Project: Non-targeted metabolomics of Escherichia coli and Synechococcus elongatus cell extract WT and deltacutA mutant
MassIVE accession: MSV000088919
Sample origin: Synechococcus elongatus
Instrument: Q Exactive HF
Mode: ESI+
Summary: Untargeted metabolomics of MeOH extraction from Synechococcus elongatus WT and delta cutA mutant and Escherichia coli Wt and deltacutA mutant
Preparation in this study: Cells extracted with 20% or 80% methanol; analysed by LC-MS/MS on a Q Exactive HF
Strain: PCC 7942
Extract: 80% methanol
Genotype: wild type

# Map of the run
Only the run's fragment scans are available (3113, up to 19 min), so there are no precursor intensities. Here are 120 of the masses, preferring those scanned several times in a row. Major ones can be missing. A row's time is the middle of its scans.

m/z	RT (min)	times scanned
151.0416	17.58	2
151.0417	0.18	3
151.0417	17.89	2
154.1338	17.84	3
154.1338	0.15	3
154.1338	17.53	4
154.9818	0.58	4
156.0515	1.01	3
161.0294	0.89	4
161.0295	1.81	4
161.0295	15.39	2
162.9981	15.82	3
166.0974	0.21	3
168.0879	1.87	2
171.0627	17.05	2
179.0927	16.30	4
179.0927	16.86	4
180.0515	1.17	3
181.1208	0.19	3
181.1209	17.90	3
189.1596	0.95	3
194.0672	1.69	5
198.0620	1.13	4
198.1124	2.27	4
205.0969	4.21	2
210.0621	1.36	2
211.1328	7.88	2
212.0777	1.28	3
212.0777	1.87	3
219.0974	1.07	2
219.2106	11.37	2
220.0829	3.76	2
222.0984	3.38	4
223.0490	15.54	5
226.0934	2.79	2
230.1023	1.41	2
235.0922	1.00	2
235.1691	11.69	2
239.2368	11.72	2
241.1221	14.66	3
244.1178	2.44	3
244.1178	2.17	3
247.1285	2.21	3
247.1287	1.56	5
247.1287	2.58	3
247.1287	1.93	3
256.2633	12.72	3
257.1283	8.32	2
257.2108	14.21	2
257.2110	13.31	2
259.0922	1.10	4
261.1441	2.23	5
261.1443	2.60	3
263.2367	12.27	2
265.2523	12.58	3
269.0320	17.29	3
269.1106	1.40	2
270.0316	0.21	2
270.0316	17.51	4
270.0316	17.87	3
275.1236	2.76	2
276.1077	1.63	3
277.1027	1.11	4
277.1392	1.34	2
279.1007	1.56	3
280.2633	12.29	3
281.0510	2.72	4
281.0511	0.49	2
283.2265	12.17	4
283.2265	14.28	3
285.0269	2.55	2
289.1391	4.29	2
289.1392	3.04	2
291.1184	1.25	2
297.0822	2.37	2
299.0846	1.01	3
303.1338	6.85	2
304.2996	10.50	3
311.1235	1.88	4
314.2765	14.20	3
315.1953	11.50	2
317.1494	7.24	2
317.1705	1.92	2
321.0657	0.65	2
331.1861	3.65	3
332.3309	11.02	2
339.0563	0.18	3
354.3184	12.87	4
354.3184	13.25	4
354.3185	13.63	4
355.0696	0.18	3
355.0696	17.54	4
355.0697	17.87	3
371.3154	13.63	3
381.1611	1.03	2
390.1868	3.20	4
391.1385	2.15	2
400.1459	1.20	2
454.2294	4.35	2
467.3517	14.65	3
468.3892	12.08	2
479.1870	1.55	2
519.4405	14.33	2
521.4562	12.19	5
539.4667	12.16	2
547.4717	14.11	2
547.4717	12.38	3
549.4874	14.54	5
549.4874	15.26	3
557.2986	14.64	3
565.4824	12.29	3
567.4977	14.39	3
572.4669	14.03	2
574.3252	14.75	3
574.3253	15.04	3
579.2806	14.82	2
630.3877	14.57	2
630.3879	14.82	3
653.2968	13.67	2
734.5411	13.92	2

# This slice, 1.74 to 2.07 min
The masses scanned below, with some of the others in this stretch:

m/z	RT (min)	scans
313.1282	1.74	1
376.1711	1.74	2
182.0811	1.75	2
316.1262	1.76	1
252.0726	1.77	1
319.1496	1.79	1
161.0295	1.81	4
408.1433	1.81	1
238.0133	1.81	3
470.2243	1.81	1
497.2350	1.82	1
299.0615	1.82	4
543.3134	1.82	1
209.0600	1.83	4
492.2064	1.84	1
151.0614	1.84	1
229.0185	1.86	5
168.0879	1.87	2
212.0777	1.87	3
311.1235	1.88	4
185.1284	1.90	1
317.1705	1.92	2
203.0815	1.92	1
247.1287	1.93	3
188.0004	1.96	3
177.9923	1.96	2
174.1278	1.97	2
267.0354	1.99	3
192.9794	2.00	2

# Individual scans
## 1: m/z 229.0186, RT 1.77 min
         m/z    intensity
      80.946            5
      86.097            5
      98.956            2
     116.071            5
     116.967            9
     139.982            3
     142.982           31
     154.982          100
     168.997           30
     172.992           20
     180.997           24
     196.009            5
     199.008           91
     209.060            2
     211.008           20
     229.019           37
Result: Precursor loses H2O to 211.008, CH2O to 199.008, C2H4O2 to 168.997.

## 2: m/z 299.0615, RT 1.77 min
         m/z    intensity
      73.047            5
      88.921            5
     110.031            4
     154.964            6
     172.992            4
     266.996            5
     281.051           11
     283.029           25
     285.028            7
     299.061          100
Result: Likely metal adduct ion. Confidence 0.52.

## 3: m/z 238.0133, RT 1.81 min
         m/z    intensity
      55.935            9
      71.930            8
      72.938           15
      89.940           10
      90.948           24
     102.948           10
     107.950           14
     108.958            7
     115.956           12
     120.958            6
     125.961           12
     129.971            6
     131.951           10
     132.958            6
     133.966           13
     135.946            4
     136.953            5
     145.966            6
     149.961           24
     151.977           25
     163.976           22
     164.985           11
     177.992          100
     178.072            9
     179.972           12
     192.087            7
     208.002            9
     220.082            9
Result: Likely inorganic or metal-containing ion. Confidence 0.80.

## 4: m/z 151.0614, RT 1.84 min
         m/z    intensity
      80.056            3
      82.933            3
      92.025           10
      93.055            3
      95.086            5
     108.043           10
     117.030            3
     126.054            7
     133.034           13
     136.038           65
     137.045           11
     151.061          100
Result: Ion C6H7N4O+, likely [M+H]+ of C6H6N4O; structure open. Confidence 0.86.
Peak assignments: m/z 151.061 C6H7N4O+ (precursor); m/z 137.045 C5H5N4O+ (loss of CH2); m/z 136.038 C5H4N4O+•; m/z 126.054 C4H6N4O+•; m/z 108.043 C4H4N4+•; m/z 92.025 C4H2N3+ (loss of C2H5NO)

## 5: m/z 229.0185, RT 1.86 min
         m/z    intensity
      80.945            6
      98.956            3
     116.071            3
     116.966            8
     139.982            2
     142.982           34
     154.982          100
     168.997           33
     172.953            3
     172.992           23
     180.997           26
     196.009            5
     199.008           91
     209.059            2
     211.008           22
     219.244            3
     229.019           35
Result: Precursor loses H2O to 211.008, CH2O to 199.008, C2H4O2 to 168.997.

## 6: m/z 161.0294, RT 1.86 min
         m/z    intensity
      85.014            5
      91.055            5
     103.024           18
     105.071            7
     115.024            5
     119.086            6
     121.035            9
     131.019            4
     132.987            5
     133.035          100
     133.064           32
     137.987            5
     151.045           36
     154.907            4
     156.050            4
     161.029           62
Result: Precursor loses CO to 133.035.

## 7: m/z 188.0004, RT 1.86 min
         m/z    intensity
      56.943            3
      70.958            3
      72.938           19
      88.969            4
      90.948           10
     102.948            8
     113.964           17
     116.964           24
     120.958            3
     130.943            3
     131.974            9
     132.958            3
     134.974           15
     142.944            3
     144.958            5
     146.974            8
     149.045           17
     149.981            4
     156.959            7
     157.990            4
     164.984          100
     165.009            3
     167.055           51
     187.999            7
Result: Likely inorganic or metal-containing ion. Confidence 0.80.

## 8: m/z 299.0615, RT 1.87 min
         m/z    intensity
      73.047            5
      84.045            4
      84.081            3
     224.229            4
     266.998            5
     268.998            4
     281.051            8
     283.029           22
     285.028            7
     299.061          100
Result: Likely metal adduct ion. Confidence 0.52.

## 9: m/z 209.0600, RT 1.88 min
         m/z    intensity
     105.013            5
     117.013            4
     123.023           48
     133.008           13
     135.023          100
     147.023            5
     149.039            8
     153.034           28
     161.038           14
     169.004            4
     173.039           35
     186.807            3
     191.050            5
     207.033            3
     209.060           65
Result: Precursor loses 2 H2O to 173.039. Candidate ion formulas, none certain: C14H9O2+ 0.83.

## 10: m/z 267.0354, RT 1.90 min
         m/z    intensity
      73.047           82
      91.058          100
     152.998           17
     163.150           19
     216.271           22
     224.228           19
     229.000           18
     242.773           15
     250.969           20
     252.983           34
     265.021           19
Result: Likely siloxane background ion. This scan alone may not settle the call. Confidence 0.93.

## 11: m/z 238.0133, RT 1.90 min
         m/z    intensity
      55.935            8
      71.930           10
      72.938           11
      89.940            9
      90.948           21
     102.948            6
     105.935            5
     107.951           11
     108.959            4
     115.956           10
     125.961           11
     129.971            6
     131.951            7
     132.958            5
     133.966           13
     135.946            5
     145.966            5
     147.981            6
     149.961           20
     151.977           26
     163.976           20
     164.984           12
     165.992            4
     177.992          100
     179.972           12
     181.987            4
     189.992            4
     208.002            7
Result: Likely inorganic or metal-containing ion. Confidence 0.80.

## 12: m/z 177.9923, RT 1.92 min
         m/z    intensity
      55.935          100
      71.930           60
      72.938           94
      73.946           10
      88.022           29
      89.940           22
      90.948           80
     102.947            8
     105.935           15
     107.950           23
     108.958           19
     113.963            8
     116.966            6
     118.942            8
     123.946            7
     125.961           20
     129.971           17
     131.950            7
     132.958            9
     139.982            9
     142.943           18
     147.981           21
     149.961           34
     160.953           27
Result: Likely inorganic or metal-containing ion. Confidence 0.80.

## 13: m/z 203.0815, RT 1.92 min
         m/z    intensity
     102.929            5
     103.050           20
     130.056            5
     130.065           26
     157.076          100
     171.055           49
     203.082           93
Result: Ion C11H11N2O2+, likely [M+H]+ of C11H10N2O2; structure open. Confidence 0.78.
Peak assignments: m/z 203.082 C11H11N2O2+ (precursor); m/z 157.076 C10H9N2+ (loss of CH2O2); m/z 130.065 C9H8N+ (loss of C2H3NO2); m/z 103.050 C3H7N2O2+

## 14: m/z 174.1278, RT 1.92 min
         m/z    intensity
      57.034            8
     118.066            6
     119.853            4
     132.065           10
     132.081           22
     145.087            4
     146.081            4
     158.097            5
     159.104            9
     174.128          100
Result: Likely 2,2,4-Trimethyl-1,2-dihydroquinoline, CC1=CC(C)(C)Nc2ccccc21 (C12H15N, [M+H]+). Confidence 0.82.
Candidates for C12H15N [M+H]+, with the chance of each: 2,2,4-Trimethyl-1,2-dihydroquinoline, CC1=CC(C)(C)Nc2ccccc21, p=0.82; none of these, p=0.18
Peak assignments: m/z 174.128 C12H16N+ (precursor); m/z 159.104 C11H13N+•; m/z 158.097 C11H12N+ (loss of CH4); m/z 132.081 C9H10N+ (loss of C3H6); m/z 118.066 C8H8N+ (loss of C4H8)

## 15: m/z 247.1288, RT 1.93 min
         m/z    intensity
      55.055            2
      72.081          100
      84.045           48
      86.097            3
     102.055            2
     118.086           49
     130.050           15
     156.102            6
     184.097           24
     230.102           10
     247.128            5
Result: Likely gamma-glutamylvaline, CC(C)C(NC(=O)CCC(N)C(=O)O)C(=O)O (C10H18N2O5, [M+H]+). Confidence 0.71. Class: Carboxylic acids and derivatives.
Candidates for C10H18N2O5 [M+H]+, with the chance of each: gamma-glutamylvaline, CC(C)C(NC(=O)CCC(N)C(=O)O)C(=O)O, p=0.71; 2-amino-5-[[(1S)-1-carboxybutyl]amino]-5-oxopentanoic acid, CCCC(NC(=O)CCC(N)C(=O)O)C(=O)O, p=0.04; none of these, p=0.25
Peak assignments: m/z 247.128 C10H19N2O5+ (precursor); m/z 230.102 C10H16NO5+ (loss of NH3); m/z 184.097 C9H14NO3+ (loss of CH5NO2); m/z 156.102 C8H14NO2+ (loss of C2H5NO3); m/z 130.050 C5H8NO3+ (piece *C(=O)CCC(N)C(=O)O); m/z 118.086 C5H12NO2+ (piece *NC(C(=O)O)C(C)C); m/z 84.045 C4H6NO+; m/z 72.081 C4H10N+ valine immonium

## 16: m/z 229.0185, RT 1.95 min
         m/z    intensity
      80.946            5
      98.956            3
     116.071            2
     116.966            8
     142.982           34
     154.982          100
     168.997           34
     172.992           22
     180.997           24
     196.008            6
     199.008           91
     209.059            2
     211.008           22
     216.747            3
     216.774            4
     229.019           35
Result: Precursor loses H2O to 211.008, CH2O to 199.008, C2H4O2 to 168.997.

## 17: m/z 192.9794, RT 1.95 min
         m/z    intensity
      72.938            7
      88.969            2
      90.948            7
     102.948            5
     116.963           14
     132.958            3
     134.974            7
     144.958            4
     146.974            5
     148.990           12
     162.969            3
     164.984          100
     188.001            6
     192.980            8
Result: Likely inorganic or metal-containing ion. Confidence 0.80.

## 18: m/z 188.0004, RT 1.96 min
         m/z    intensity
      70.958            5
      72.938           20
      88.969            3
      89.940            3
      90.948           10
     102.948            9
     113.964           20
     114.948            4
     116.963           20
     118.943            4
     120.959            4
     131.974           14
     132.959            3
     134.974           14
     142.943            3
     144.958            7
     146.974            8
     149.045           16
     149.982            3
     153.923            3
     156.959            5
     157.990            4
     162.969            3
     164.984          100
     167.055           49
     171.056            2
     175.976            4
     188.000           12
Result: Likely inorganic or metal-containing ion. Confidence 0.80.

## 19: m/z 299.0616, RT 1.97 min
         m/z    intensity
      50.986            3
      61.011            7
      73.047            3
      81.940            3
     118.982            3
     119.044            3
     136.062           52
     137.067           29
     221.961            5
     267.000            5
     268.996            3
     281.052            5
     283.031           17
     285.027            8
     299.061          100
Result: Likely metal adduct ion. This scan alone may not settle the call. Confidence 0.73.

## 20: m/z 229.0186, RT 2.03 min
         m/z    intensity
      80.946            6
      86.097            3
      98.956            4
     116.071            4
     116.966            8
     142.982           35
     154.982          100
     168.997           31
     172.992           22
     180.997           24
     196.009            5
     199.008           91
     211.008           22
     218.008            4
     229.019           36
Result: Precursor loses H2O to 211.008, CH2O to 199.008, C2H4O2 to 168.997.

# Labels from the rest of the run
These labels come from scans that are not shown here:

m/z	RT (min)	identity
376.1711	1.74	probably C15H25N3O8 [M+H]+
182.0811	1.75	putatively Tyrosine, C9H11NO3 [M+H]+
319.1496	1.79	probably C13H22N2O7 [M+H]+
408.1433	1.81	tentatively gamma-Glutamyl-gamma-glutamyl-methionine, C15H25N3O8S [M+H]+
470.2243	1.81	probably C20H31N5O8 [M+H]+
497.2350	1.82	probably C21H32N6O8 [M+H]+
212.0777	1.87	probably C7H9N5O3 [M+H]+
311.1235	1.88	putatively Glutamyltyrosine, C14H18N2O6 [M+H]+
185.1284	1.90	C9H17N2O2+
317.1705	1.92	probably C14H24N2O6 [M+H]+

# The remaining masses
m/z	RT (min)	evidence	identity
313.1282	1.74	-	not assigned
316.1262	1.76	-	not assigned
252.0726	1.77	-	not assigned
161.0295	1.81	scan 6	not assigned
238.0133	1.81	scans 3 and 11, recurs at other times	probably an inorganic or metal-containing ion (perhaps background, or a peak's tail)
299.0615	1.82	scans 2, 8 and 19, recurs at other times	probably a metal adduct ion (perhaps background, or a peak's tail)
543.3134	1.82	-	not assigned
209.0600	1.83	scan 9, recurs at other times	not assigned (perhaps background, or a peak's tail)
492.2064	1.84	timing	probably [M+Na]+ of the molecule that gives 470.2243 (C20H31N5O8)
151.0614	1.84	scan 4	probably C6H6N4O [M+H]+
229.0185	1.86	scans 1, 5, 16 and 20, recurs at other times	not assigned (perhaps background, or a peak's tail)
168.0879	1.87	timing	probably [M+NH4]+ of the molecule that gives 151.0614 (C6H6N4O)
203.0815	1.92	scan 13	probably C11H10N2O2 [M+H]+
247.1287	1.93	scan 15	likely gamma-glutamylvaline, C10H18N2O5 [M+H]+
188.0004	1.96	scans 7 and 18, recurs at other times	probably an inorganic or metal-containing ion (perhaps background, or a peak's tail)
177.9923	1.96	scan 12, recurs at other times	probably an inorganic or metal-containing ion (perhaps background, or a peak's tail)
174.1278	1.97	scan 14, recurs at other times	likely 2,2,4-Trimethyl-1,2-dihydroquinoline, C12H15N [M+H]+, usually a lab contaminant (perhaps background, or a peak's tail)
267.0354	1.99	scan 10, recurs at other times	probably a siloxane background ion (perhaps background, or a peak's tail)
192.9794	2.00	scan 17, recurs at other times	probably an inorganic or metal-containing ion (perhaps background, or a peak's tail)

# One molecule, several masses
- At 1.81 min, 2 masses probably come from one molecule, C20H31N5O8: 470.2243 [M+H]+ and 492.2064 [M+Na]+.
- At 1.84 min, 2 masses probably come from one molecule, C6H6N4O: 151.0614 [M+H]+ and 168.0879 [M+NH4]+.